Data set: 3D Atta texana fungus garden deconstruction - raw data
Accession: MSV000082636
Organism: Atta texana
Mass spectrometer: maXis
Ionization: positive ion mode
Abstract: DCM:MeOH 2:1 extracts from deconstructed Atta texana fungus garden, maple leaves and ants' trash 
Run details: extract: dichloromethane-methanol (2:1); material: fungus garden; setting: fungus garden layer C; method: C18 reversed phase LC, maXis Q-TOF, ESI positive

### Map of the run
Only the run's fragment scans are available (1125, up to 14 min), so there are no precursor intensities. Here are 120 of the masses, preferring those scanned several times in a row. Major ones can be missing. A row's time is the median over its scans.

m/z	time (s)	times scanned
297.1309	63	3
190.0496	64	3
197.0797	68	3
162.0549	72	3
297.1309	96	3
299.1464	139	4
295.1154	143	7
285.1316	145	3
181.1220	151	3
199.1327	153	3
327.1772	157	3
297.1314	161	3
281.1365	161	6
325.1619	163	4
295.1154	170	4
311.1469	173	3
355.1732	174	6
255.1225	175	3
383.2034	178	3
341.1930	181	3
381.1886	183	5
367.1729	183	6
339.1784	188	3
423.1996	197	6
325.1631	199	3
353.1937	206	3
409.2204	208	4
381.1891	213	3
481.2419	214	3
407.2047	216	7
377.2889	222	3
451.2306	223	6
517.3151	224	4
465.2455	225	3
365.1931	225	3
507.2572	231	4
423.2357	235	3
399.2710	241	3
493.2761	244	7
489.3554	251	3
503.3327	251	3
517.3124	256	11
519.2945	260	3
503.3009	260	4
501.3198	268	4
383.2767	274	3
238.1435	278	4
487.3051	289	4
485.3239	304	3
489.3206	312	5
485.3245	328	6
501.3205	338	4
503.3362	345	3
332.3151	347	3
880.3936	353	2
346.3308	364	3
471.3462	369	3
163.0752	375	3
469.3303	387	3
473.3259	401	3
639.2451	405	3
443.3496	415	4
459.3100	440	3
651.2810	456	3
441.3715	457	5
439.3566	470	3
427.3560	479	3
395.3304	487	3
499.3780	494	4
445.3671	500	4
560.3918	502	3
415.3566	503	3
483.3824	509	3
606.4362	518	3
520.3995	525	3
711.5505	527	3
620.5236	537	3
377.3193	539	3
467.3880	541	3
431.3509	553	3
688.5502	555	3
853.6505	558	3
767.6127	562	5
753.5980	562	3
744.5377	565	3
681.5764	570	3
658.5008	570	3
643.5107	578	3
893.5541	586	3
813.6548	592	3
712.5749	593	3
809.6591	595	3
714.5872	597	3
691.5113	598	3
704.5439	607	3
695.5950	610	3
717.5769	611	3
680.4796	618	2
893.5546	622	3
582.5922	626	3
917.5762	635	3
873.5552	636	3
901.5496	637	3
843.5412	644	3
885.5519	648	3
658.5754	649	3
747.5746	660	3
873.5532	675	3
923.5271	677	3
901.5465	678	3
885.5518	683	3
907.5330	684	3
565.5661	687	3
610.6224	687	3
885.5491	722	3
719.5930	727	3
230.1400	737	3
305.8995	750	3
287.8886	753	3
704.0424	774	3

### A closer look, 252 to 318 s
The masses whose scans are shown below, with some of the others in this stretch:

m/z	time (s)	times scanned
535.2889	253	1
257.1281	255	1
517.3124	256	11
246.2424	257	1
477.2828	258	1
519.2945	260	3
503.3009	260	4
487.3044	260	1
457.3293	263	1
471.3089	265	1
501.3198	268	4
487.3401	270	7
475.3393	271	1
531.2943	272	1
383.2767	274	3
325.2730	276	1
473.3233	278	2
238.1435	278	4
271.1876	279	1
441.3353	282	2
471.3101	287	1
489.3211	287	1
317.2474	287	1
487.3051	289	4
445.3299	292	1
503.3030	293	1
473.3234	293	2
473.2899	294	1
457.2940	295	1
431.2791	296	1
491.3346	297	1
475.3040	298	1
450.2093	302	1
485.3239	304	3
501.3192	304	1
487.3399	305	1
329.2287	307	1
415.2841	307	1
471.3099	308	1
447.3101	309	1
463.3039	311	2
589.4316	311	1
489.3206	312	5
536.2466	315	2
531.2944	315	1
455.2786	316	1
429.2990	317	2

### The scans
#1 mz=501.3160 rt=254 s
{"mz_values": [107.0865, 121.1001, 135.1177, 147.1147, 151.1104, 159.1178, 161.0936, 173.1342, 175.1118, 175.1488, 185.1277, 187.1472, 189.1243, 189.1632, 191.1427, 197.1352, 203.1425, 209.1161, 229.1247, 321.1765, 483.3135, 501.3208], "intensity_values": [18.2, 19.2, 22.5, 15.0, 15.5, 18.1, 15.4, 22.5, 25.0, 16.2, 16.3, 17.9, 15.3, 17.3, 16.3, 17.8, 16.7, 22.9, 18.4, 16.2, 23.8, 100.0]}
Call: Tentative composition C28H46NaO6+. A better scan would help confirm this. (p = 0.72).
Fragment ions: 501.3208 C28H46NaO6+ precursor; 209.1161 C12H17O3+; 203.1425 C14H19O+; 191.1427 C13H19O+; 189.1632 C14H21+; 189.1243 C11H18NaO+; 187.1472 C14H19+; 175.1488 C13H19+; 175.1118 C12H15O+; 161.0936 C9H14NaO+

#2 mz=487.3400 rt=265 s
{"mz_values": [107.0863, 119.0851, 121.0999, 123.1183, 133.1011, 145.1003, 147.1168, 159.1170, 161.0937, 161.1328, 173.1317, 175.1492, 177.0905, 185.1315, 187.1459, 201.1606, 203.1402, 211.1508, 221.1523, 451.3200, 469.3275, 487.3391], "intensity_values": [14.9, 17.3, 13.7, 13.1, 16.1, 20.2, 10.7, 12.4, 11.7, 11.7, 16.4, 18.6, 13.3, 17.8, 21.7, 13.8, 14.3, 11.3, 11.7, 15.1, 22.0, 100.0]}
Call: Tentative composition C30H47O5+. (p = 0.89).
Fragment ions: 487.3391 C30H47O5+ precursor; 451.3200 C30H43O3+; 221.1523 C14H21O2+; 185.1315 C14H17+; 177.0905 C11H13O2+; 173.1317 C13H17+; 161.1328 C12H17+; 159.1170 C12H15+; 147.1168 C11H15+; 145.1003 C11H13+; 119.0851 C9H11+; 107.0863 C8H11+

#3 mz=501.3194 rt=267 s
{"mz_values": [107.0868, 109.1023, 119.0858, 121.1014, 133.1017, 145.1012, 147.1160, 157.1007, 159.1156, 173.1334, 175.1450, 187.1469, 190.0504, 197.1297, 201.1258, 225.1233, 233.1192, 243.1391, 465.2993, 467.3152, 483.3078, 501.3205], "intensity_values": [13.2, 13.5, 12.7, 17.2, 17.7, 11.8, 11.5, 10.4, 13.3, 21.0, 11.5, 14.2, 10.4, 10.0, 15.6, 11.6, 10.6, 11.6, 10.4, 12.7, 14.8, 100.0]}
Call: Ion formula C30H45O6+; adduct and structure open.

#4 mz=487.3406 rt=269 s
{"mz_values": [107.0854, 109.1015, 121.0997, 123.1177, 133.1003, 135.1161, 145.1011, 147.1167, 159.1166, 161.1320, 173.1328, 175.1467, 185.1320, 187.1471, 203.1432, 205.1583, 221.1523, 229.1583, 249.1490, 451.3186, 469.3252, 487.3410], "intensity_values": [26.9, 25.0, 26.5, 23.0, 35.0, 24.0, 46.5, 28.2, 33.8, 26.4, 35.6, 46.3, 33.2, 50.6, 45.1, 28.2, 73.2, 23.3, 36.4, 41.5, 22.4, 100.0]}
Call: Tentative composition C30H47O5+. (p = 0.89).
Fragment ions: 487.3410 C30H47O5+ precursor; 451.3186 C30H43O3+; 249.1490 C15H21O3+; 229.1583 C16H21O+; 221.1523 C14H21O2+; 205.1583 C14H21O+; 203.1432 C14H19O+; 187.1471 C14H19+; 185.1320 C14H17+; 173.1328 C13H17+; 161.1320 C12H17+; 159.1166 C12H15+; 147.1167 C11H15+; 145.1011 C11H13+; 135.1161 C10H15+; 123.1177 C9H15+; 109.1015 C8H13+; 107.0854 C8H11+

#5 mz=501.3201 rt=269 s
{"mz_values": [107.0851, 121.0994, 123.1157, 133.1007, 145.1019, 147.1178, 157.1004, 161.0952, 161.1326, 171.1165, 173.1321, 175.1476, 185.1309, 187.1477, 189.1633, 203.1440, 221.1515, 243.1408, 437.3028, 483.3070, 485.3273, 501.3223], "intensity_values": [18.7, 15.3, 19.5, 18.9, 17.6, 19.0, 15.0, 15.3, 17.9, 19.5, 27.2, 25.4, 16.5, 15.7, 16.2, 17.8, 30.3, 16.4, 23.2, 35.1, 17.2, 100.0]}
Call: Ion formula C30H45O6+; adduct and structure open. (p = 0.99).
Fragment ions: 501.3223 C30H45O6+ precursor; 437.3028 C29H41O3+; 189.1633 C14H21+; 187.1477 C14H19+; 175.1476 C13H19+; 173.1321 C13H17+; 171.1165 C13H15+; 161.1326 C12H17+; 161.0952 C11H13O+; 157.1004 C12H13+; 145.1019 C11H13+; 107.0851 C8H11+

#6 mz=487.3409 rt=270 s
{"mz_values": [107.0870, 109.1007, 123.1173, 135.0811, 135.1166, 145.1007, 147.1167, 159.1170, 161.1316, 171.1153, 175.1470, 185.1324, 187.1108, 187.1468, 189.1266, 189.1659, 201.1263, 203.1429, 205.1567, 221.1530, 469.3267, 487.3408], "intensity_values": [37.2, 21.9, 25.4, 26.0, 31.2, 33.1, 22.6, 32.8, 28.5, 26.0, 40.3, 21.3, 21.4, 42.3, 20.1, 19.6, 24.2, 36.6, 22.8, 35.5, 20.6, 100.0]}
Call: Ion formula C30H47O5+; adduct and structure open. A better scan would help confirm this. (p = 0.96).
Fragment ions: 487.3408 C30H47O5+ precursor; 221.1530 C14H21O2+; 203.1429 C14H19O+; 201.1263 C14H17O+; 189.1266 C13H17O+; 187.1108 C13H15O+; 185.1324 C14H17+; 175.1470 C13H19+; 161.1316 C12H17+; 159.1170 C12H15+; 147.1167 C11H15+; 145.1007 C11H13+; 135.1166 C10H15+; 135.0811 C9H11O+; 123.1173 C9H15+; 109.1007 C8H13+
Candidates for C30H46O5 [M+H]+, with the chance of each: 11-Anhydro-16-oxoalisol A, CC(CC(O)C(O)C(C)(C)O)C1=C2C=CC3C4(C)CCC(=O)C(C)(C)C4CCC3(C)C2(C)CC1=O 45%; other 55%

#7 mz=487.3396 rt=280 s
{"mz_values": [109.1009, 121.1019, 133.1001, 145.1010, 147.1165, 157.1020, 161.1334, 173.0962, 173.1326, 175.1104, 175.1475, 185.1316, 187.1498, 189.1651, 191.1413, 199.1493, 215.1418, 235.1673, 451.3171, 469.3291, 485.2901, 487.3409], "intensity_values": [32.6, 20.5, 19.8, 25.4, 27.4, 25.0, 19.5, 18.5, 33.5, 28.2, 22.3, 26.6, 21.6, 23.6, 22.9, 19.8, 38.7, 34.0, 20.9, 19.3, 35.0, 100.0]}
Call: Ion formula C30H47O5+; adduct and structure open. (p = 0.95).
Fragment ions: 487.3409 C30H47O5+ precursor; 469.3291 C30H45O4+; 215.1418 C15H19O+; 185.1316 C14H17+; 175.1475 C13H19+; 173.1326 C13H17+; 173.0962 C12H13O+; 157.1020 C12H13+; 147.1165 C11H15+; 145.1010 C11H13+; 109.1009 C8H13+

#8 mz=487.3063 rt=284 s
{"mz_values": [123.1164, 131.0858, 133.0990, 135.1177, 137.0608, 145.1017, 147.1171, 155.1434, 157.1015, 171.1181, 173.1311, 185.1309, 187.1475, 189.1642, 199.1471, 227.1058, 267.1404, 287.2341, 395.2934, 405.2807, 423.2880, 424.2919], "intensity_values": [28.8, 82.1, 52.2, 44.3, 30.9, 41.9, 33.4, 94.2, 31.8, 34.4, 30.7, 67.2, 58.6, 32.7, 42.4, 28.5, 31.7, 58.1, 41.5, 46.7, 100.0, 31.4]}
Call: Ion formula C29H43O6+; adduct and structure open. (p = 0.97).
Fragment ions: 423.2880 C28H39O3+; 395.2934 C27H39O2+; 227.1058 C15H15O2+; 199.1471 C15H19+; 189.1642 C14H21+; 187.1475 C14H19+; 157.1015 C12H13+; 155.1434 C10H19O+; 147.1171 C11H15+; 145.1017 C11H13+; 135.1177 C10H15+; 131.0858 C10H11+; 123.1164 C9H15+

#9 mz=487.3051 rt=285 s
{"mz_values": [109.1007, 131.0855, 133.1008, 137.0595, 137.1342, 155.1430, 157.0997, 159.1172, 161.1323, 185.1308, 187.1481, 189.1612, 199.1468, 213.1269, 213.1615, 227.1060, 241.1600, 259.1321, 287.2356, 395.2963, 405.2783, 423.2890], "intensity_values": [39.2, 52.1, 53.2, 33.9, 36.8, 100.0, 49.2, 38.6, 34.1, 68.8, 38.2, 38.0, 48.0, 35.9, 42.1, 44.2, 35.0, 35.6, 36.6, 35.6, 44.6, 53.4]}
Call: Ion formula C29H43O6+; adduct and structure open. (p = 0.97).
Fragment ions: 423.2890 C28H39O3+; 405.2783 C28H37O2+; 287.2356 C20H31O+; 259.1321 C16H19O3+; 227.1060 C15H15O2+; 213.1269 C15H17O+; 187.1481 C14H19+; 161.1323 C12H17+; 159.1172 C12H15+; 155.1430 C10H19O+; 137.0595 C8H9O2+; 131.0855 C10H11+; 109.1007 C8H13+

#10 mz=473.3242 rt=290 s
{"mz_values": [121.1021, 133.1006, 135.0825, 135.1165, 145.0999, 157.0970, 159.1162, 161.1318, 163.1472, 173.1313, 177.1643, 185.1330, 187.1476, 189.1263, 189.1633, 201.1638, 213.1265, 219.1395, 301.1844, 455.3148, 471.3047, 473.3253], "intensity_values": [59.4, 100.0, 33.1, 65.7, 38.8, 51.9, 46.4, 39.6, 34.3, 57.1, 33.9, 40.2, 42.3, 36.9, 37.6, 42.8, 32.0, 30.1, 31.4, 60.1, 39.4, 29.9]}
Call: Ion formula C29H45O5+; adduct and structure open. (p = 0.95).
Fragment ions: 473.3253 C29H45O5+ precursor; 455.3148 C29H43O4+; 213.1265 C15H17O+; 201.1638 C15H21+; 189.1633 C14H21+; 189.1263 C13H17O+; 187.1476 C14H19+; 185.1330 C14H17+; 177.1643 C13H21+; 163.1472 C12H19+; 161.1318 C12H17+; 159.1162 C12H15+; 135.1165 C10H15+

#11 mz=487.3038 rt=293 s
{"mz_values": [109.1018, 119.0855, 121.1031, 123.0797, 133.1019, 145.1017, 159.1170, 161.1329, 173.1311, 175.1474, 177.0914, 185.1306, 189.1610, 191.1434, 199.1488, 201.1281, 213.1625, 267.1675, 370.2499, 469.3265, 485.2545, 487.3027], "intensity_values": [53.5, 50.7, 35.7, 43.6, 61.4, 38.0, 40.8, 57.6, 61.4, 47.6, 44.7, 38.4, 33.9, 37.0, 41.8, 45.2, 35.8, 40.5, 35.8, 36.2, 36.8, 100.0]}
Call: Tentative composition C29H43O6+. (p = 0.85).
Fragment ions: 487.3027 C29H43O6+ precursor; 370.2499 C24H34O3+•; 213.1625 C16H21+; 201.1281 C14H17O+; 199.1488 C15H19+; 191.1434 C13H19O+; 177.0914 C11H13O2+; 175.1474 C13H19+; 161.1329 C12H17+; 159.1170 C12H15+; 145.1017 C11H13+; 123.0797 C8H11O+; 119.0855 C9H11+; 109.1018 C8H13+

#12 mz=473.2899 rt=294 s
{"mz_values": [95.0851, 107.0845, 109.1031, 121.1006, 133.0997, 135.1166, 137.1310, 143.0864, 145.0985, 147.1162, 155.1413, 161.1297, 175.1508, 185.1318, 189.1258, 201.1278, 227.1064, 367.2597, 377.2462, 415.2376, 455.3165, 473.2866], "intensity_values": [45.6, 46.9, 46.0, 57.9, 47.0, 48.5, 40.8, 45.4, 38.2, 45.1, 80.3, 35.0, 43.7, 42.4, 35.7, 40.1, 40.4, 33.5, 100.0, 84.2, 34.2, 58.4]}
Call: Tentative composition C28H41O6+.

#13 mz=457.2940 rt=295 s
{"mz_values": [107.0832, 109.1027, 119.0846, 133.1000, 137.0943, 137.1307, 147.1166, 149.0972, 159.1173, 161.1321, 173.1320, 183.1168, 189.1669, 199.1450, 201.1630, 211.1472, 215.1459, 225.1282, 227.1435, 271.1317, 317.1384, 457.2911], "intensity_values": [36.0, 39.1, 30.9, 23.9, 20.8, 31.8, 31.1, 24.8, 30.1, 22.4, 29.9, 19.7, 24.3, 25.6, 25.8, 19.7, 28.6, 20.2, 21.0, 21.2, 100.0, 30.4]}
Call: Ion formula C28H41O5+; adduct and structure open.

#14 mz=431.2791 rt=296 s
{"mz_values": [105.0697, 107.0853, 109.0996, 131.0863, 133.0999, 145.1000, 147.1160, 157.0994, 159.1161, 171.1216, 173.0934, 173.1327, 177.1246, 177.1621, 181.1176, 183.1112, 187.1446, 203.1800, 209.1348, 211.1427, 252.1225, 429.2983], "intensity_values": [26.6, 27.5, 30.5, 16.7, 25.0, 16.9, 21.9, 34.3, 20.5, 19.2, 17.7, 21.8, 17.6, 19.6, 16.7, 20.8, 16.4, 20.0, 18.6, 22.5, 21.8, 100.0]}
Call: Tentative composition C26H39O5+. Much of the strong signal is not assigned to this ion.

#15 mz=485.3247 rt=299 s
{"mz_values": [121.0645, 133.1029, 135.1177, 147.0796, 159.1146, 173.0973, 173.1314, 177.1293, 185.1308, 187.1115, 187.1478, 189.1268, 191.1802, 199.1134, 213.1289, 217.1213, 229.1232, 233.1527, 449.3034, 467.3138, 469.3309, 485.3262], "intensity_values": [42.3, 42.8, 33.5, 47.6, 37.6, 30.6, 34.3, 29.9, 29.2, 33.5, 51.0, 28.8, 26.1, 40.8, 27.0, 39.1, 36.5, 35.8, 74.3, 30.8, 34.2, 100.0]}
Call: Ion formula C30H45O5+; adduct and structure open. (p = 0.97).
Fragment ions: 485.3262 C30H45O5+ precursor; 467.3138 C30H43O4+; 449.3034 C30H41O3+; 233.1527 C15H21O2+; 229.1232 C15H17O2+; 217.1213 C14H17O2+; 191.1802 C14H23+; 189.1268 C13H17O+; 187.1478 C14H19+; 187.1115 C13H15O+; 173.1314 C13H17+; 147.0796 C10H11O+; 121.0645 C8H9O+

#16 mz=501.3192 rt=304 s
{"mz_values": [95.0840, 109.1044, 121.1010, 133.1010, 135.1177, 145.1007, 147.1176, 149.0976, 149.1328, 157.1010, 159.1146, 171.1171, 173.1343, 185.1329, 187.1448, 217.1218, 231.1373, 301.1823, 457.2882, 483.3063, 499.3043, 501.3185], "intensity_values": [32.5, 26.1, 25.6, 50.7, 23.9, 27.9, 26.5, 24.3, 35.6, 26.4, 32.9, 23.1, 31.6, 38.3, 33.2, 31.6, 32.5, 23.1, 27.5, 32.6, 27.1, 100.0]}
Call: Tentative composition C30H45O6+.

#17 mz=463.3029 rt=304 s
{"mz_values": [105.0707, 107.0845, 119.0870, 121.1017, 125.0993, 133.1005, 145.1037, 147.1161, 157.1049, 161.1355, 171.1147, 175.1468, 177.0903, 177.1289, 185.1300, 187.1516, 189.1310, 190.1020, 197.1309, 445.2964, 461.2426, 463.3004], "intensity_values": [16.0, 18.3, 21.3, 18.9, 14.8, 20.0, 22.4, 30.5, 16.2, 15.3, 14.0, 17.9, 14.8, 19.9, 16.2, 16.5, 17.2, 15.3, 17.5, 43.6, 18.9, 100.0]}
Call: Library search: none. Formula: undetermined. Fragments with one fitting formula: 147.1161 C11H15+.

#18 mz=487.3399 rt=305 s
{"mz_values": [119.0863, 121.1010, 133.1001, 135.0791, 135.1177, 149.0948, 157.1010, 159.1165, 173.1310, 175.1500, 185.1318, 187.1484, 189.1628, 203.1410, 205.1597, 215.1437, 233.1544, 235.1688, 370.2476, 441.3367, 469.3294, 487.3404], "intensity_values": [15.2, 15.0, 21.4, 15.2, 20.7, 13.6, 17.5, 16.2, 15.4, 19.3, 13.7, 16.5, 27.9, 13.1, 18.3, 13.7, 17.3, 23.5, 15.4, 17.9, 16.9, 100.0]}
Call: Ion formula C30H47O5+; adduct and structure open. (p = 1.00).
Fragment ions: 487.3404 C30H47O5+ precursor; 469.3294 C30H45O4+; 441.3367 C29H45O3+; 235.1688 C15H23O2+; 233.1544 C15H21O2+; 215.1437 C15H19O+; 189.1628 C14H21+; 187.1484 C14H19+; 185.1318 C14H17+; 159.1165 C12H15+; 157.1010 C12H13+; 135.1177 C10H15+; 119.0863 C9H11+

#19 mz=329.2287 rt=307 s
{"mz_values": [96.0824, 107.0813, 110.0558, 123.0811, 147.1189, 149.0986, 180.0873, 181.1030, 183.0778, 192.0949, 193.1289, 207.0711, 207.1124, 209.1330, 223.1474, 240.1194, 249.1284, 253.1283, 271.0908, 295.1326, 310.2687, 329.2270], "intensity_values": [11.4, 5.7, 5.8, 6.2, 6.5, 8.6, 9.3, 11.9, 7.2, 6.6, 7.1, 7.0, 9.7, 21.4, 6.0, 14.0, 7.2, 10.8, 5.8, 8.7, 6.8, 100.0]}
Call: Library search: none. Formula: undetermined. Fragments with one fitting formula: 123.0811 C8H11O+, 107.0813 C3H11N2O2+.

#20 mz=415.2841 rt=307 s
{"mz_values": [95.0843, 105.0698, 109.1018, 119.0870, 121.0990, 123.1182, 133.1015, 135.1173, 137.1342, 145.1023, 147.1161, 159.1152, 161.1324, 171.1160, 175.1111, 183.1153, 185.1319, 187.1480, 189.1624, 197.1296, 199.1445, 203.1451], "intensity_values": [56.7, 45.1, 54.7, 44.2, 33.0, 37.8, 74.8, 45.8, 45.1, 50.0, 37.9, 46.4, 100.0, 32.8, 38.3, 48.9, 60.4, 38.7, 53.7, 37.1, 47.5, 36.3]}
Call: Tentative composition C26H39O4+.

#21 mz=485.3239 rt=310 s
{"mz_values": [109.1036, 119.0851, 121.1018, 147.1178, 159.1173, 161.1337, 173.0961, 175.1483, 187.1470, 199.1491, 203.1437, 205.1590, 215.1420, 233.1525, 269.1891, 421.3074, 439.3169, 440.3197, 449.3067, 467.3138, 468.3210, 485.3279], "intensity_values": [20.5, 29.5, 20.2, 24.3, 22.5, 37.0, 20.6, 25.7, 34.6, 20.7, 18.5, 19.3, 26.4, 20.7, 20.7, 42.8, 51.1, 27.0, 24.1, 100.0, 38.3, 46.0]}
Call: C30H45O5+; most likely C30H44O5 as [M+H]+. No structure assigned. (p = 0.94).
Fragment ions: 485.3279 C30H45O5+ precursor; 468.3210 C30H44O4+•; 467.3138 C30H43O4+; 449.3067 C30H41O3+; 269.1891 C19H25O+; 233.1525 C15H21O2+; 215.1420 C15H19O+; 205.1590 C14H21O+; 203.1437 C14H19O+; 187.1470 C14H19+; 175.1483 C13H19+; 173.0961 C12H13O+; 159.1173 C12H15+; 119.0851 C9H11+
Candidates for C30H44O5 [M+H]+, with the chance of each: C=C(C)C1CCC2(C(=O)O)CCC3(C(=O)O)C(CCC4C5(C)CCC(=O)C(C)(C)C5CCC43C)C12 10%; CC1(C(=O)O)CC(O)C2(C)CCC3(C)C(=CC(=O)C4C5(C)CCC(=O)C(C)(C)C5CCC43C)C2C1 3%; Propapyriogenin A2, CC1(C)CC2C3=CC(O)C4C5(C)CCC(=O)C(C)(C)C5CCC4(C)C3(C)CCC2(C(=O)O)CC1=O 3%; other 84%

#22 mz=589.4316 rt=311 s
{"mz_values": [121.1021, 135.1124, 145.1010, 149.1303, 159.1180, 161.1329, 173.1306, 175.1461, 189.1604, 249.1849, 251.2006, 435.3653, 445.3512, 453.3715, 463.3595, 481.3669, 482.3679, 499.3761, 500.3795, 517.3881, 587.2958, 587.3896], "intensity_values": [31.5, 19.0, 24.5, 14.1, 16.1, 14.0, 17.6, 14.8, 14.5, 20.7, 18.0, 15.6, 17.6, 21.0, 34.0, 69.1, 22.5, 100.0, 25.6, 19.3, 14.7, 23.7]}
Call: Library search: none. Formula: undetermined. Fragments with one fitting formula: 161.1329 C12H17+, 145.1010 C11H13+, 135.1124 C5H15N2O2+.

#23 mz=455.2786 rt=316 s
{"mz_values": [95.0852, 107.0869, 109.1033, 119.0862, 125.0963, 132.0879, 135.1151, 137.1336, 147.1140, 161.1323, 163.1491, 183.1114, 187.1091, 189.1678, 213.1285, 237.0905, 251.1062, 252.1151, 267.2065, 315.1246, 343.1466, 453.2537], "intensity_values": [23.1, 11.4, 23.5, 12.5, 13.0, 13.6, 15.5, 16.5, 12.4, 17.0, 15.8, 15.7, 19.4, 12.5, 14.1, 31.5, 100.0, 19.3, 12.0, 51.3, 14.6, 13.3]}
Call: Tentative composition C28H39O5+.

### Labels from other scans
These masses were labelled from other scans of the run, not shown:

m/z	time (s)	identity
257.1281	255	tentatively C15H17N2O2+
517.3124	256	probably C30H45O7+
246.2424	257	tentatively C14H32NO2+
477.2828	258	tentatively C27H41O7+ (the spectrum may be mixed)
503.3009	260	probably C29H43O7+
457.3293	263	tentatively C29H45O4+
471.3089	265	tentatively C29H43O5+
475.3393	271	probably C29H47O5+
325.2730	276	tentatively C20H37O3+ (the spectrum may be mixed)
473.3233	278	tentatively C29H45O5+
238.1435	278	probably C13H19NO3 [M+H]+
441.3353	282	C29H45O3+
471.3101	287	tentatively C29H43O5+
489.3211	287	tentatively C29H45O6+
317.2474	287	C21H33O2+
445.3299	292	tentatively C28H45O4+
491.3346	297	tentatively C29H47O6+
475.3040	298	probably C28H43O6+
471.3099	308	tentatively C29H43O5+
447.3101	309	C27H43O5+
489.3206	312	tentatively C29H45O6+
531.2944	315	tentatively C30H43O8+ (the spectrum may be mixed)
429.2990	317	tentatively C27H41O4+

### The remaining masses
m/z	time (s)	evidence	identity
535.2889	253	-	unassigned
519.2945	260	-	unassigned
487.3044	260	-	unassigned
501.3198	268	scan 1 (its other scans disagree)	tentatively C28H46NaO6+
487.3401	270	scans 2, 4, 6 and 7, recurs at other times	tentatively C30H47O5+ (perhaps background, or a peak's tail)
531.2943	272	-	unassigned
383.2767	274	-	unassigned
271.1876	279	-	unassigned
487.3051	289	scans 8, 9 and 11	C29H43O6+
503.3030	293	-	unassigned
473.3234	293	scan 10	C29H45O5+
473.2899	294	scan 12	tentatively C28H41O6+
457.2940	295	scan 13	probably C28H41O5+
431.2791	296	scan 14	tentatively C26H39O5+ (the spectrum may be mixed)
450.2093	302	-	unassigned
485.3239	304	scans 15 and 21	probably C30H44O5 [M+H]+
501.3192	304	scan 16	tentatively C30H45O6+
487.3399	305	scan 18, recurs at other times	C30H47O5+ (perhaps background, or a peak's tail)
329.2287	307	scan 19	unassigned
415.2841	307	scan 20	tentatively C26H39O4+
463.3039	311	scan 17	unassigned
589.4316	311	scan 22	unassigned
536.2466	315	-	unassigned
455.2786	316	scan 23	tentatively C28H39O5+